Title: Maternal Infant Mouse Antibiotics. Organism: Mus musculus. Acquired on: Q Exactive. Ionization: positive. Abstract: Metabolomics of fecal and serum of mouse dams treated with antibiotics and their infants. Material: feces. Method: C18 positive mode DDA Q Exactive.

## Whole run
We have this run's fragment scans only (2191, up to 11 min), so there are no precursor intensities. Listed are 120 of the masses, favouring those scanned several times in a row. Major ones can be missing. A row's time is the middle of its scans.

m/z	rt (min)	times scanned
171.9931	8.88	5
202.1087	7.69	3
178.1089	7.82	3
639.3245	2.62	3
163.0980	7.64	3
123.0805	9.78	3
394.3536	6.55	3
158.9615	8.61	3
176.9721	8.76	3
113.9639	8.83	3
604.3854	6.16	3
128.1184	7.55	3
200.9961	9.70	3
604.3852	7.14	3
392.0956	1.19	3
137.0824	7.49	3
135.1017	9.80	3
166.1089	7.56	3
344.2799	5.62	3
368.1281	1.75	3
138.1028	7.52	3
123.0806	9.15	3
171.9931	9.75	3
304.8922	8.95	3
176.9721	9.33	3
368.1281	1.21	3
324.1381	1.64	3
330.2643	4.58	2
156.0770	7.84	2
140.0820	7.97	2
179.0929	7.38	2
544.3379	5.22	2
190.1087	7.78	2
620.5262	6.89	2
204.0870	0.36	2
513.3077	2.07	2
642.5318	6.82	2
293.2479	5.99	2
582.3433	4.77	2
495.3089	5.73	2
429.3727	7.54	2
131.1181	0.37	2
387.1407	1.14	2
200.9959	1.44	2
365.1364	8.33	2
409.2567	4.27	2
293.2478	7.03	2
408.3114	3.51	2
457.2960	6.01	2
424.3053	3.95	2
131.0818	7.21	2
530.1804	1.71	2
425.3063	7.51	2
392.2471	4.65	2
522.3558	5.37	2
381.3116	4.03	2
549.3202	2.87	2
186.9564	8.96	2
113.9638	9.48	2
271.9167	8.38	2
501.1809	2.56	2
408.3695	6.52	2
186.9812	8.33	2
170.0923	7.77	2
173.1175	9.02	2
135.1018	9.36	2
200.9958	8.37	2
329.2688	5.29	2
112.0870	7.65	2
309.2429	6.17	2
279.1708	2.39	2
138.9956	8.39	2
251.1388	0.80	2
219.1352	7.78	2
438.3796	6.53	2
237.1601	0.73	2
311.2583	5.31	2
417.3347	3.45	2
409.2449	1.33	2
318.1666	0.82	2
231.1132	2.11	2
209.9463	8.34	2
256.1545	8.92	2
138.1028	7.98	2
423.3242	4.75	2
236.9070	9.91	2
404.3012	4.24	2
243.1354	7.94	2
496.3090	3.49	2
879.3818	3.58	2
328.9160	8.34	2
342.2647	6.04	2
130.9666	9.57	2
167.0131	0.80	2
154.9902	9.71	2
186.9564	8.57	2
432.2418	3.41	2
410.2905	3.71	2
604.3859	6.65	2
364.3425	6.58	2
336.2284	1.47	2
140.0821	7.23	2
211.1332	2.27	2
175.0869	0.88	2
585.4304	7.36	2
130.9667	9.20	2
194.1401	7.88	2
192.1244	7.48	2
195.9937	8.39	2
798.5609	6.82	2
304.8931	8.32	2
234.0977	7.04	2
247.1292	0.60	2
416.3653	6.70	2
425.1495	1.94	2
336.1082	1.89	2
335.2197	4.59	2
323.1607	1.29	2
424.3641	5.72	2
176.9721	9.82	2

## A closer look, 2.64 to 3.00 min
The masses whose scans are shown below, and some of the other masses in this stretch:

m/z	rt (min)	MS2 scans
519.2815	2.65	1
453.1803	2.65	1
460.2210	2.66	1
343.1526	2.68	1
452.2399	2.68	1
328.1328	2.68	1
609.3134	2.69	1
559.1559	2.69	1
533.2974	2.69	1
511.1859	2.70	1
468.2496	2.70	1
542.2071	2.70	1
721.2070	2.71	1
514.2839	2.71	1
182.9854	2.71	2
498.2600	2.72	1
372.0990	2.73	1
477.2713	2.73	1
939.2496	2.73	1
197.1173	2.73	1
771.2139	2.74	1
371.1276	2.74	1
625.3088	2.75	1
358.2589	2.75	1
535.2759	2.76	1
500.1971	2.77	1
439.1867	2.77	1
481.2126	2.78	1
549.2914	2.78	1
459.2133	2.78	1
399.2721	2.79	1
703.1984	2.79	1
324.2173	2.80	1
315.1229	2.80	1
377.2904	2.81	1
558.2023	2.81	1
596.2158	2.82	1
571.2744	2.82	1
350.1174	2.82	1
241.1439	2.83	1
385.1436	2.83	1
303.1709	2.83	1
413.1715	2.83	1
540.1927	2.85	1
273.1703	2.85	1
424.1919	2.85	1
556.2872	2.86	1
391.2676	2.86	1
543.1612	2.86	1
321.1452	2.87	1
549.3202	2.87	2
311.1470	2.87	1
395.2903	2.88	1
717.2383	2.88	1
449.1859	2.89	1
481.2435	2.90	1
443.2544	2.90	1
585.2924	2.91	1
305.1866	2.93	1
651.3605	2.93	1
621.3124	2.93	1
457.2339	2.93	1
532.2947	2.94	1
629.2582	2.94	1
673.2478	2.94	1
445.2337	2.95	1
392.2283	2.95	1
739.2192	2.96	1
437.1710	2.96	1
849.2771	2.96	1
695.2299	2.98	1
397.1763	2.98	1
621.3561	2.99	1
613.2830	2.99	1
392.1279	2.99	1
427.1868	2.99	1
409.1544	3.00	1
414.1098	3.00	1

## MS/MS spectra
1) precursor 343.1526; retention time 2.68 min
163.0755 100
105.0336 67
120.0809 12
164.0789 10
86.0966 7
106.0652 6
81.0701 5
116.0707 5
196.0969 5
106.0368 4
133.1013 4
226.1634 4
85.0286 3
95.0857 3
By mass alone: 120.0809 C8H10N+, 116.0707 C5H10NO2+, 106.0652 C7H8N+, 86.0966 C5H12N+, 81.0701 C6H9+. Formula: undetermined. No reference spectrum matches.

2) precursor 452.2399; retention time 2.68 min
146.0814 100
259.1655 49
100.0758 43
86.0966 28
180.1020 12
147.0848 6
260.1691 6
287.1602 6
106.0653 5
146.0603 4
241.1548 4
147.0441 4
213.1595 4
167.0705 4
C22H34N3O7+; most likely C22H33N3O7 as [M+H]+. No structure assigned. Estimated probability 0.88. Class: Carboxylic acids and derivatives.
Fragment ions: 287.1602: C13H23N2O5+ loss of C9H11NO2; 259.1655: C12H23N2O4+ loss of C10H11NO3; 241.1548: C12H21N2O3+; 213.1595: C11H21N2O2+; 180.1020: C10H14NO2+; 147.0441: C9H7O2+; 146.0814: C6H12NO3+; 146.0603: C9H8NO+; 106.0653: C7H8N+; 100.0758: C5H10NO+; 86.0966: C5H12N+

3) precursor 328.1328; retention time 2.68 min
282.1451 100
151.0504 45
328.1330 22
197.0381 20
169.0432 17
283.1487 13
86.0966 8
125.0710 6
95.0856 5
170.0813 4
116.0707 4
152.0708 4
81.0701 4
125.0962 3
Tentative formulas, best first: C14H22N3O4S+, score 0.54. If right, neutral C14H21N3O4S, [M+H]+. Under C14H22N3O4S+: assigned product ions: 282.1451 C13H20N3O4+, 197.0381 C8H9N2O2S+, 170.0813 C8H12NO3+, 169.0432 C7H9N2OS+, 151.0504 C7H7N2O2+, 125.0710 C6H9N2O+, 116.0707 C5H10NO2+, 95.0856 C7H11+, 86.0966 C5H12N+. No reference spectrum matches.

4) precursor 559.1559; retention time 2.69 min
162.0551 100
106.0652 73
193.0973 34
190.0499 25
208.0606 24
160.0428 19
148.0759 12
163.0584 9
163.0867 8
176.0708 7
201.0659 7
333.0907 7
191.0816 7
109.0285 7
By mass alone: 109.0285 C6H5O2+, 106.0652 C7H8N+. Tentative formulas, best first: C26H27N2O12+, score 0.36. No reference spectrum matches.

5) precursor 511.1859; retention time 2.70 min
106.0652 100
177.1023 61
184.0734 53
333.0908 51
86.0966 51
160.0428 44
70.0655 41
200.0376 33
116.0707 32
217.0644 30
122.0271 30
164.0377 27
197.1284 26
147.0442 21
By mass alone: 116.0707 C5H10NO2+, 106.0652 C7H8N+, 86.0966 C5H12N+, 70.0655 C4H8N+. Commonly read as 70.0655 (proline immonium), though other structures fit. Tentative formulas, best first: C22H31N4O8S+, score 0.22. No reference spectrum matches.

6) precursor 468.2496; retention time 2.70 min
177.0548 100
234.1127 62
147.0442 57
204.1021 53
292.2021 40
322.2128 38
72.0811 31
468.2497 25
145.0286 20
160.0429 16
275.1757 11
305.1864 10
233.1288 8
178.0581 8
Tentatively COc1cc(C=CC(=O)NCCCCN(CCCN)C(=O)C=Cc2ccc(O)cc2)ccc1O or a related isomer (C26H33N3O5, [M+H]+). Estimated probability 0.53. Class: Cinnamic acids and derivatives.
Candidates for C26H33N3O5 [M+H]+, with the chance of each: COc1cc(C=CC(=O)NCCCCN(CCCN)C(=O)C=Cc2ccc(O)cc2)ccc1O (0.12); COc1cc(C=CC(=O)NCCCCNCCCNC(=O)C=Cc2ccc(O)cc2)ccc1O (0.11); COc1cc(C=CC(=O)N(CCCCN)CCCNC(=O)C=Cc2ccc(O)cc2)ccc1O (0.10); COc1cc(C=CC(=O)NCCCNCCCCNC(=O)C=Cc2ccc(O)cc2)ccc1O (0.05); something else (0.62)
Fragment ions: 468.2497: precursor; 322.2128: C17H28N3O3+ loss of C9H6O2; 305.1864: C17H25N2O3+ loss of C9H9NO2; 292.2021: C16H26N3O2+ loss of C10H8O3; 275.1757: C16H23N2O2+ loss of C10H11NO3; 234.1127: C13H16NO3+; 233.1288: C13H17N2O2+; 204.1021: C12H14NO2+; 177.0548: C10H9O3+; 147.0442: C9H7O2+; 145.0286: C9H5O2+; 72.0811: C4H10N+

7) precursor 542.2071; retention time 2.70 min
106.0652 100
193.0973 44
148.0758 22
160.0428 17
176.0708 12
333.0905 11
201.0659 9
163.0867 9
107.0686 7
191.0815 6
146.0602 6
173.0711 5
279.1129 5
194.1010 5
C26H32N5O6S+; most likely C26H31N5O6S as [M+H]+. No structure assigned. Estimated probability 0.74.
Fragment ions: 193.0973: C10H13N2O2+; 191.0815: C10H11N2O2+; 176.0708: C10H10NO2+; 173.0711: C10H9N2O+; 163.0867: C9H11N2O+; 160.0428: C6H10NO2S+; 148.0758: C9H10NO+; 146.0602: C9H8NO+; 106.0652: C7H8N+

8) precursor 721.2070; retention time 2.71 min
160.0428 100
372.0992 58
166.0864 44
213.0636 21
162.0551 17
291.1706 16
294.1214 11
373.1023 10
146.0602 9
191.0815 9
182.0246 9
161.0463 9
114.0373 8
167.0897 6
Ion formula probably C32H38N6NaO8S2+. This ion alone may not settle the call. Estimated probability 0.62.
Fragment ions: 291.1706: C16H23N2O3+; 213.0636: C10H10N2NaO2+; 191.0815: C10H11N2O2+; 166.0864: C9H12NO2+; 162.0551: C9H8NO2+; 160.0428: C6H10NO2S+; 146.0602: C9H8NO+; 114.0373: C5H8NS+

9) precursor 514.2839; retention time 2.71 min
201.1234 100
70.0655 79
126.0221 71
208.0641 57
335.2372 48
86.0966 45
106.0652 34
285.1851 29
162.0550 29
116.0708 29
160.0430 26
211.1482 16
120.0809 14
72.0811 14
Composition C26H44NO7S+; not identified further. Estimated probability 0.98. Class: Steroids and steroid derivatives. This scan alone may not settle the call.
Fragment ions: 335.2372: C24H31O+; 285.1851: C19H25O2+; 211.1482: C16H19+; 208.0641: C7H14NO4S+; 162.0550: C9H8NO2+; 160.0430: C6H10NO2S+; 126.0221: C2H8NO3S+; 120.0809: C8H10N+; 116.0708: C5H10NO2+; 106.0652: C7H8N+; 86.0966: C5H12N+; 72.0811: C4H10N+; 70.0655: C4H8N+

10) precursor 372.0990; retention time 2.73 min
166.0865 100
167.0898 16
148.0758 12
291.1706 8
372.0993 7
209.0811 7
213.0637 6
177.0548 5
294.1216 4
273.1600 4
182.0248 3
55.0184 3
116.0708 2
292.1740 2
Likely Ampicillin, CC1(C)SC2C(NC(=O)C(N)c3ccccc3)C(=O)N2C1C(=O)O or a close isomer (C16H19N3O4S, [M+Na]+). This ion alone may not settle the call. Estimated probability 0.71.
Fragment ions: 372.0993: precursor; 294.1216: C15H17N3NaO2+ loss of CH2O2S; 213.0637: C10H10N2NaO2+ loss of C6H9NO2S; 209.0811: C11H13O4+ loss of C5H6N3NaS; 177.0548: C10H9O3+ loss of C6H10N3NaOS; 166.0865: C9H12NO2+; 148.0758: C9H10NO+

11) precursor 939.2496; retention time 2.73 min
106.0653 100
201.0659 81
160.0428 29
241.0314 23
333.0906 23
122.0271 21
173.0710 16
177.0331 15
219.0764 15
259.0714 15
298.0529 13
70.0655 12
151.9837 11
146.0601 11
By mass alone: 106.0653 C7H8N+, 70.0655 C4H8N+. Formula: undetermined. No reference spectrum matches.

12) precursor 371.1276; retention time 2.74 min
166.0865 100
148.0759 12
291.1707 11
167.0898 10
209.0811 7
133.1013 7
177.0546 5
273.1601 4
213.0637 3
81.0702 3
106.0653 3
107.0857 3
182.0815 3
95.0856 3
Precursor loses SO3 to 291.1707. Tentative formulas, best first: C16H23N2O6S+, score 0.71. If right, neutral C16H22N2O6S, [M+H]+. Under C16H23N2O6S+: assigned ions: 291.1707 C16H23N2O3+, 209.0811 C11H13O4+, 177.0546 C10H9O3+, 166.0865 C9H12NO2+, 148.0759 C9H10NO+, 133.1013 C10H13+. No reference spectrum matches.

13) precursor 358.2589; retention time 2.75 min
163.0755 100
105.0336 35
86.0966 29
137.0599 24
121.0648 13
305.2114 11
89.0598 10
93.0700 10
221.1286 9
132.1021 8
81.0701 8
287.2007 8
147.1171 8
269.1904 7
Ion formula probably C19H36NO5+. Estimated probability 0.89.
Fragment ions: 305.2114: C19H29O3+ loss of 2 H2O + NH3; 287.2007: C19H27O2+; 269.1904: C19H25O+; 163.0755: C10H11O2+; 147.1171: C11H15+; 137.0599: C8H9O2+; 121.0648: C8H9O+; 105.0336: C7H5O+; 93.0700: C7H9+; 81.0701: C6H9+

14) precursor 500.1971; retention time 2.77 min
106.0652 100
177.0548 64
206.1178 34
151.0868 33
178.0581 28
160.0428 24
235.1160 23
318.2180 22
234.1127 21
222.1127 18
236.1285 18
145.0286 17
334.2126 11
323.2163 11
By mass alone: 151.0868 C8H11N2O+, 106.0652 C7H8N+. Tentative formulas, best first: C24H30N5O5S+, score 0.25. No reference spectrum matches.

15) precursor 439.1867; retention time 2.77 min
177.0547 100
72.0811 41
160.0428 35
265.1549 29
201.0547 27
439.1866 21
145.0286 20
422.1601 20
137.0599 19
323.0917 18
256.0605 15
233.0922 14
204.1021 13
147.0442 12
Ion formula probably C24H27N2O6+. Estimated probability 0.70.
Fragment ions: 439.1866: precursor; 422.1601: C24H24NO6+ loss of NH3; 323.0917: C19H15O5+ loss of C5H12N2O; 265.1549: C14H21N2O3+ loss of C10H6O3; 256.0605: C14H10NO4+ loss of C10H17NO2; 233.0922: C12H13N2O3+; 204.1021: C12H14NO2+; 201.0547: C12H9O3+; 177.0547: C10H9O3+; 147.0442: C9H7O2+; 145.0286: C9H5O2+; 137.0599: C8H9O2+; 72.0811: C4H10N+

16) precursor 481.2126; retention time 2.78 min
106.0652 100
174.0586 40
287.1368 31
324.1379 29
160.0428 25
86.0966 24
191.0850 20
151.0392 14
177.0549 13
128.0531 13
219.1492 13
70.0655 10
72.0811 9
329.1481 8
Ion formula probably C22H33N4O6S+. This spectrum alone may not be enough to confirm it. Estimated probability 0.63.
Candidates for C22H32N4O6S [M+H]+, with the chance of each: penicilloyl polylysine, CC1(C)SC(C(NC(=O)Cc2ccccc2)C(=O)NCCCCC(N)C(=O)O)NC1C(=O)O (0.40); something else (0.60)
Fragment ions: 324.1379: C15H22N3O3S+ loss of C7H11NO3; 287.1368: C13H21NO6+•; 219.1492: C13H19N2O+; 177.0549: C10H9O3+; 174.0586: C7H12NO2S+; 160.0428: C6H10NO2S+; 151.0392: C8H7O3+; 128.0531: C6H10NS+; 106.0652: C7H8N+; 86.0966: C5H12N+; 72.0811: C4H10N+; 70.0655: C4H8N+

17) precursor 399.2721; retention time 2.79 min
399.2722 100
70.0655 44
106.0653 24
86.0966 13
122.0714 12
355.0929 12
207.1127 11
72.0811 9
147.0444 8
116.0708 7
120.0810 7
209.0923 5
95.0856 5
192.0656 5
By mass alone: 122.0714 C6H8N3+, 120.0810 C8H10N+, 116.0708 C5H10NO2+, 106.0653 C7H8N+, 95.0856 C7H11+, 86.0966 C5H12N+, 72.0811 C4H10N+, 70.0655 C4H8N+. Commonly read as 86.0966 (leucine or isoleucine immonium), 70.0655 (proline immonium), though other structures fit. Tentative formulas, best first: C18H35N6O4+, score 0.34. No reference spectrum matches.

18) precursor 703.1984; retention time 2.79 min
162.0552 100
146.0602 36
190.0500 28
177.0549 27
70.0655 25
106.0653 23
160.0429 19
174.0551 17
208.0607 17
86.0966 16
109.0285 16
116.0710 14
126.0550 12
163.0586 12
By mass alone: 126.0550 C6H8NO2+, 116.0710 C5H10NO2+, 109.0285 C6H5O2+, 106.0653 C7H8N+, 86.0966 C5H12N+, 70.0655 C4H8N+. Commonly read as 86.0966 (leucine or isoleucine immonium), 70.0655 (proline immonium), though other structures fit. Formula: undetermined. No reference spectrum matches.

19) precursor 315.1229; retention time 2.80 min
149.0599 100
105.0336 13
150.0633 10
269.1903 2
Likely Diethylene glycol dibenzoate, O=C(OCCOCCOC(=O)c1ccccc1)c1ccccc1 (C18H18O5, [M+H]+). Estimated probability 0.84.
Candidates for C18H18O5 [M+H]+, with the chance of each: Diethylene glycol dibenzoate, O=C(OCCOCCOC(=O)c1ccccc1)c1ccccc1 (0.84); something else (0.16)
Fragment ions: 149.0599: C9H9O2+ loss of C9H10O3; 105.0336: C7H5O+ benzoyl

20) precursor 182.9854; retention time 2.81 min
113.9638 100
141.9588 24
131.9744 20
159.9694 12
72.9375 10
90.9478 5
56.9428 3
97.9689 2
Likely inorganic or metal-containing ion. Estimated probability 0.80.

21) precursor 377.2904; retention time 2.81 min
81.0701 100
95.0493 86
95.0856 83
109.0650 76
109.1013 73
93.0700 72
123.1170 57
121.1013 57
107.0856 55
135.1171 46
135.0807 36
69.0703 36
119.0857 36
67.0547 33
By mass alone: 135.1171 C10H15+, 135.0807 C9H11O+, 123.1170 C9H15+, 121.1013 C9H13+, 119.0857 C9H11+, 109.1013 C8H13+, 109.0650 C7H9O+, 107.0856 C8H11+, 95.0856 C7H11+, 95.0493 C6H7O+, 93.0700 C7H9+, 81.0701 C6H9+, 69.0703 C5H9+, 67.0547 C5H7+. Formula: undetermined. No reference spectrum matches.

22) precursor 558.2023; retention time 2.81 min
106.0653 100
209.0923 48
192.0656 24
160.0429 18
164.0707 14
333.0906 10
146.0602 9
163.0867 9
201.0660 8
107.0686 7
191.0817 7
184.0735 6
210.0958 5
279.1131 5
C26H32N5O7S+; most likely C26H31N5O7S as [M+H]+. No structure assigned. Estimated probability 0.85.
Candidates for C26H31N5O7S [M+H]+, with the chance of each: CC1(C)SC(C(NC(=O)C(N)c2ccccc2)C(=O)NC(C(=O)NCC(=O)O)c2ccccc2)NC1C(=O)O (in silico) (0.20); something else (0.80)
Fragment ions: 209.0923: C10H13N2O3+; 192.0656: C10H10NO3+; 191.0817: C10H11N2O2+; 164.0707: C9H10NO2+; 163.0867: C9H11N2O+; 160.0429: C6H10NO2S+; 146.0602: C9H8NO+; 106.0653: C7H8N+

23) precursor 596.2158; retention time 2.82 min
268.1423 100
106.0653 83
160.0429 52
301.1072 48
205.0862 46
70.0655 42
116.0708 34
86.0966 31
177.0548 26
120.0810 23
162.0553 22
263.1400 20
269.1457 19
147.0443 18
By mass alone: 120.0810 C8H10N+, 116.0708 C5H10NO2+, 106.0653 C7H8N+, 86.0966 C5H12N+, 70.0655 C4H8N+. Commonly read as 120.0810 (phenylalanine immonium), 86.0966 (leucine or isoleucine immonium), 70.0655 (proline immonium), though other structures fit. Formula: undetermined. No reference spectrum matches.

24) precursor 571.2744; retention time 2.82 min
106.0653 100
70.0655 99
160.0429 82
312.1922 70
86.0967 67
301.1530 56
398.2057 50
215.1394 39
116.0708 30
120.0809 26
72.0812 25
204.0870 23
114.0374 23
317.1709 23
C27H40N4NaO8+; most likely C27H40N4O8 as [M+Na]+. No structure assigned. Estimated probability 0.89. Class: Carboxylic acids and derivatives. This ion alone may not settle the call.
Fragment ions: 398.2057: C20H29N3NaO4+ loss of C7H11NO4; 317.1709: C14H25N2O6+; 312.1922: C15H26N3O4+; 301.1530: C15H22N2NaO3+; 215.1394: C10H19N2O3+; 204.0870: C8H14NO5+; 120.0809: C8H10N+; 116.0708: C5H10NO2+; 106.0653: C7H8N+; 86.0967: C5H12N+; 72.0812: C4H10N+; 70.0655: C4H8N+

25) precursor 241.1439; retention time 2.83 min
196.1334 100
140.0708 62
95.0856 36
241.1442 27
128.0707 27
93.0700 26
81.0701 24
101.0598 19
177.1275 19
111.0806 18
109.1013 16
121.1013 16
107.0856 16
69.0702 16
Ion formula probably C13H21O4+. Estimated probability 0.64.
Fragment ions: 241.1442: precursor; 177.1275: C12H17O+ loss of CH2O2 + H2O; 121.1013: C9H13+ loss of C4H8O4; 111.0806: C7H11O+ loss of C6H10O3; 109.1013: C8H13+ loss of C5H8O4; 107.0856: C8H11+ loss of C5H10O4; 101.0598: C5H9O2+ loss of C8H12O2; 95.0856: C7H11+ loss of C6H10O4; 93.0700: C7H9+ loss of C6H12O4; 81.0701: C6H9+ loss of C7H12O4; 69.0702: C5H9+ loss of C8H12O4

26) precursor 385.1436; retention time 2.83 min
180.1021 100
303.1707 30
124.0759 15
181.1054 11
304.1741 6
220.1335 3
Tentative formulas, best first: C17H25N2O6S+, score 0.71. If right, neutral C17H24N2O6S, [M+H]+. Under C17H25N2O6S+: fragments: 303.1707 C17H23N2O3+, 180.1021 C10H14NO2+, 124.0759 C7H10NO+. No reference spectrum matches.

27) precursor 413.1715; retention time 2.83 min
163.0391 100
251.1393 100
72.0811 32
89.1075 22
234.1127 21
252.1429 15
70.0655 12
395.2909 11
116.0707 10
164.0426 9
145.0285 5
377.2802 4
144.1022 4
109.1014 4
Tentatively Dicaffeoylputrescine, O=C(C=Cc1ccc(O)c(O)c1)NCCCCNC(=O)C=Cc1ccc(O)c(O)c1 (C22H24N2O6, [M+H]+). Estimated probability 0.63. Class: Cinnamic acids and derivatives.
Candidates for C22H24N2O6 [M+H]+, with the chance of each: Dicaffeoylputrescine, O=C(C=Cc1ccc(O)c(O)c1)NCCCCNC(=O)C=Cc1ccc(O)c(O)c1 (0.63); something else (0.37)
Fragment ions: 251.1393: C13H19N2O3+ loss of C9H6O3; 234.1127: C13H16NO3+ loss of C9H9NO3; 163.0391: C9H7O3+; 145.0285: C9H5O2+; 144.1022: C7H14NO2+; 116.0707: C5H10NO2+; 89.1075: C4H13N2+; 72.0811: C4H10N+; 70.0655: C4H8N+

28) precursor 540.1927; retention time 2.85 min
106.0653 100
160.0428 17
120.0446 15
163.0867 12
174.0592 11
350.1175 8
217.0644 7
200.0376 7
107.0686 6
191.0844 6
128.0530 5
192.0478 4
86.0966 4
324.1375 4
Ion formula probably C26H30N5O6S+. This ion alone may not settle the call. Estimated probability 0.74.
Fragment ions: 200.0376: C8H10NO3S+; 192.0478: C10H10NOS+; 191.0844: C7H15N2O2S+; 174.0592: C7H12NO2S+; 163.0867: C9H11N2O+; 160.0428: C6H10NO2S+; 128.0530: C6H10NS+; 120.0446: C7H6NO+; 106.0653: C7H8N+; 86.0966: C5H12N+

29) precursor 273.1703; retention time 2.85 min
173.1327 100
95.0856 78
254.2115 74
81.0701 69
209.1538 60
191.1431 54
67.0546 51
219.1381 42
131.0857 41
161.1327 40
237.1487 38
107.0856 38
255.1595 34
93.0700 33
Precursor loses H2O to 255.1595, 2 H2O to 237.1487, 3 H2O to 219.1381, CH2O2 + H2O to 209.1538. By mass alone: 107.0856 C8H11+, 95.0856 C7H11+, 93.0700 C7H9+, 81.0701 C6H9+, 67.0546 C5H7+. Formula: undetermined. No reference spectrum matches.

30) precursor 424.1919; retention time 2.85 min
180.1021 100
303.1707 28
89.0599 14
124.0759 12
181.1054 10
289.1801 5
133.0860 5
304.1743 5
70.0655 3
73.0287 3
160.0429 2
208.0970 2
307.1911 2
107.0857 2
By mass alone: 133.0860 C6H13O3+, 124.0759 C7H10NO+, 89.0599 C4H9O2+. Formula: undetermined. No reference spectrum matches.

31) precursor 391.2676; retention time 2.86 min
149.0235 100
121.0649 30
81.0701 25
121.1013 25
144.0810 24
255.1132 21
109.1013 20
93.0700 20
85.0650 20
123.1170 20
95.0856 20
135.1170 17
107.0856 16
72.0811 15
By mass alone: 144.0810 C10H10N+, 135.1170 C10H15+, 123.1170 C9H15+, 121.1013 C9H13+, 121.0649 C8H9O+, 109.1013 C8H13+, 107.0856 C8H11+, 95.0856 C7H11+, 93.0700 C7H9+, 85.0650 C5H9O+, 81.0701 C6H9+, 72.0811 C4H10N+. Formula: undetermined. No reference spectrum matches.

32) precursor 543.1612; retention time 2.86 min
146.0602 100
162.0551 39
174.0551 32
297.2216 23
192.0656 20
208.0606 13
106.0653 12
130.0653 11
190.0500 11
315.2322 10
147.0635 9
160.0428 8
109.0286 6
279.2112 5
By mass alone: 130.0653 C9H8N+, 109.0286 C6H5O2+, 106.0653 C7H8N+. Formula: undetermined. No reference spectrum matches.

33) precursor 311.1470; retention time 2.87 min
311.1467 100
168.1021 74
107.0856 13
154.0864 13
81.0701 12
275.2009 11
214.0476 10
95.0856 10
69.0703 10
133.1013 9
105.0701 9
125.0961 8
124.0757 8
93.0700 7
Ion formula probably C14H24NaO6+. This scan alone may not settle the call.

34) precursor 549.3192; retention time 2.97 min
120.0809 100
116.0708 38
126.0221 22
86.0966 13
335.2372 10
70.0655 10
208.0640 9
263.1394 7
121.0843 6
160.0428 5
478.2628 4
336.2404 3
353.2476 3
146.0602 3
By mass alone: 120.0809 C8H10N+, 116.0708 C5H10NO2+, 86.0966 C5H12N+, 70.0655 C4H8N+. Commonly read as 120.0809 (phenylalanine immonium), though other structures fit. Formula: undetermined. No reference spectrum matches.

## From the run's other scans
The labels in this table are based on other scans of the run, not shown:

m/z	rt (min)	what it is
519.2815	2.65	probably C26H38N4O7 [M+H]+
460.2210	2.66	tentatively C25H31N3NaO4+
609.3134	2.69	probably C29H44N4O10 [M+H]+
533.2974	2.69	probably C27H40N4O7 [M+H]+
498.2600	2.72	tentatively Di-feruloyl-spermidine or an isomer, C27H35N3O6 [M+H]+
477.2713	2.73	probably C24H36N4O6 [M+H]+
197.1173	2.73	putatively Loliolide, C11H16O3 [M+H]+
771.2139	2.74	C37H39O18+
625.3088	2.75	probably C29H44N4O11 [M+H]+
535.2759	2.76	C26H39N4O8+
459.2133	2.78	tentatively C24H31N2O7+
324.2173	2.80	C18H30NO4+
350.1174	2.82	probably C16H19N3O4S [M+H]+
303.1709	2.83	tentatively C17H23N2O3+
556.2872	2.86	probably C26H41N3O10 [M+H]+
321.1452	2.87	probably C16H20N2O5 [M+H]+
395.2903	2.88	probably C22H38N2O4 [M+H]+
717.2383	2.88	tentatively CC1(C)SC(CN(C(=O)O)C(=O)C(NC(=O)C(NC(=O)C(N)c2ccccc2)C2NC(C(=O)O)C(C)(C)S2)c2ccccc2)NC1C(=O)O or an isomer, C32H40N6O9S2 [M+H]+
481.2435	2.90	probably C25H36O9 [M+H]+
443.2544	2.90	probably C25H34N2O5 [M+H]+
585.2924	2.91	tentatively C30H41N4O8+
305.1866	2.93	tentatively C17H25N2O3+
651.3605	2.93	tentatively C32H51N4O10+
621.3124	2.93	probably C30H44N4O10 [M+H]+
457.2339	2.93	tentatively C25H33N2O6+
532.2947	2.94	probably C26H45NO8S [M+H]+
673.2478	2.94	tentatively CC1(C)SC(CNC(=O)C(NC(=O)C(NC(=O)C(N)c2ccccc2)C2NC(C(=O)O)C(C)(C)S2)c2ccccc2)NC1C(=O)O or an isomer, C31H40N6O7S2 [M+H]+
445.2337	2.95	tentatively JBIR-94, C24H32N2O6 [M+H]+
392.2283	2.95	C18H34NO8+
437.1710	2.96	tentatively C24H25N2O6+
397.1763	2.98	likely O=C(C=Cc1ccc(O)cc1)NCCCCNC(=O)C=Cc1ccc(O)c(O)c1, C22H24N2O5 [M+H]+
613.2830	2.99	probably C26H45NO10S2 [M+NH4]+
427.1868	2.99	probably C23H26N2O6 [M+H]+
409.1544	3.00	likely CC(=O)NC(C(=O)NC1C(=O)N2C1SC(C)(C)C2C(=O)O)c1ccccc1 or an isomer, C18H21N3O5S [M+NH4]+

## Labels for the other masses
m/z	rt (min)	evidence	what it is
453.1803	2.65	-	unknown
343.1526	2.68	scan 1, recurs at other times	unknown (perhaps background, or a peak's tail)
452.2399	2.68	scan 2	probably C22H33N3O7 [M+H]+
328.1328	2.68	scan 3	unknown
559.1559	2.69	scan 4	unknown
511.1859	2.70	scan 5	unknown
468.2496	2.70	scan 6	tentatively COc1cc(C=CC(=O)NCCCCN(CCCN)C(=O)C=Cc2ccc(O)cc2)ccc1O or an isomer, C26H33N3O5 [M+H]+
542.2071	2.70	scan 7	probably C26H31N5O6S [M+H]+
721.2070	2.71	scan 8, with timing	probably [2M+Na]+ of the molecule that gives 372.0990 (likely Ampicillin or an isomer)
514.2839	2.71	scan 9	probably C26H44NO7S+
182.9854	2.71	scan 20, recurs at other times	probably an inorganic or metal-containing ion (perhaps background, or a peak's tail)
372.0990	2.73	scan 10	likely Ampicillin or an isomer, C16H19N3O4S [M+Na]+
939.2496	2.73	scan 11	unknown
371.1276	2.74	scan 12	unknown
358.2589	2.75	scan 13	tentatively C19H36NO5+
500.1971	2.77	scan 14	unknown
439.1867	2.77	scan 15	tentatively C24H27N2O6+
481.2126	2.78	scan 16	tentatively C22H33N4O6S+
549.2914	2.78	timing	probably [M+H]+ of the molecule that gives 571.2744 (C27H40N4O8)
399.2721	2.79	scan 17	unknown
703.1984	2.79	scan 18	unknown
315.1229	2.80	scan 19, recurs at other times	likely Diethylene glycol dibenzoate, C18H18O5 [M+H]+, usually a lab contaminant (perhaps background, or a peak's tail)
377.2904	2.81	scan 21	unknown
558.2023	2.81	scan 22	probably C26H31N5O7S [M+H]+
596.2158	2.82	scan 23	unknown
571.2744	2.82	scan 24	probably C27H40N4O8 [M+Na]+
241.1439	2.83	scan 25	tentatively C13H21O4+
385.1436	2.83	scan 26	unknown
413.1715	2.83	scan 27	tentatively Dicaffeoylputrescine, C22H24N2O6 [M+H]+
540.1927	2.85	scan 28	tentatively C26H30N5O6S+
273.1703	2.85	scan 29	unknown
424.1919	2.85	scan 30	unknown
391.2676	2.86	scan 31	unknown
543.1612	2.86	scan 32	unknown
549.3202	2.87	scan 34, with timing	probably [M+NH4]+ of the molecule that gives 532.2947 (C26H45NO8S)
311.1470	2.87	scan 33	tentatively C14H24NaO6+
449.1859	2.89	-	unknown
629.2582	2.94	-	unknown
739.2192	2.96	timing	probably [M+Na]+ of the molecule that gives 717.2383 (C32H40N6O9S2)
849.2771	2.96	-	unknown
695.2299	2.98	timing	probably [M+Na]+ of the molecule that gives 673.2478 (C31H40N6O7S2)
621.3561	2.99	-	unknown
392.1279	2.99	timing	probably [M+H]+ of the molecule that gives 409.1544 (C18H21N3O5S)
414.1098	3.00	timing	probably [M+Na]+ of the molecule that gives 409.1544 (C18H21N3O5S)

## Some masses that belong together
- At 2.73 min, 2 masses probably come from one molecule, likely Ampicillin or an isomer (C16H19N3O4S): 372.0990 [M+Na]+ and 721.2070 [2M+Na]+.
- At 2.82 min, 2 masses probably come from one molecule, C27H40N4O8: 571.2744 [M+Na]+ and 549.2914 [M+H]+.
- At 2.88 min, 2 masses probably come from one molecule, tentatively CC1(C)SC(CN(C(=O)O)C(=O)C(NC(=O)C(NC(=O)C(N)c2ccccc2)C2NC(C(=O)O)C(C)(C)S2)c2ccccc2)NC1C(=O)O or an isomer (C32H40N6O9S2): 717.2383 [M+H]+ and 739.2192 [M+Na]+.
- At 2.94 min, 2 masses probably come from one molecule, C26H45NO8S: 532.2947 [M+H]+ and 549.3202 [M+NH4]+.
- At 2.94 min, 2 masses probably come from one molecule, tentatively CC1(C)SC(CNC(=O)C(NC(=O)C(NC(=O)C(N)c2ccccc2)C2NC(C(=O)O)C(C)(C)S2)c2ccccc2)NC1C(=O)O or an isomer (C31H40N6O7S2): 673.2478 [M+H]+ and 695.2299 [M+Na]+.
- At 3.00 min, 3 masses probably come from one molecule, likely CC(=O)NC(C(=O)NC1C(=O)N2C1SC(C)(C)C2C(=O)O)c1ccccc1 or an isomer (C18H21N3O5S): 409.1544 [M+NH4]+, 392.1279 [M+H]+ and 414.1098 [M+Na]+.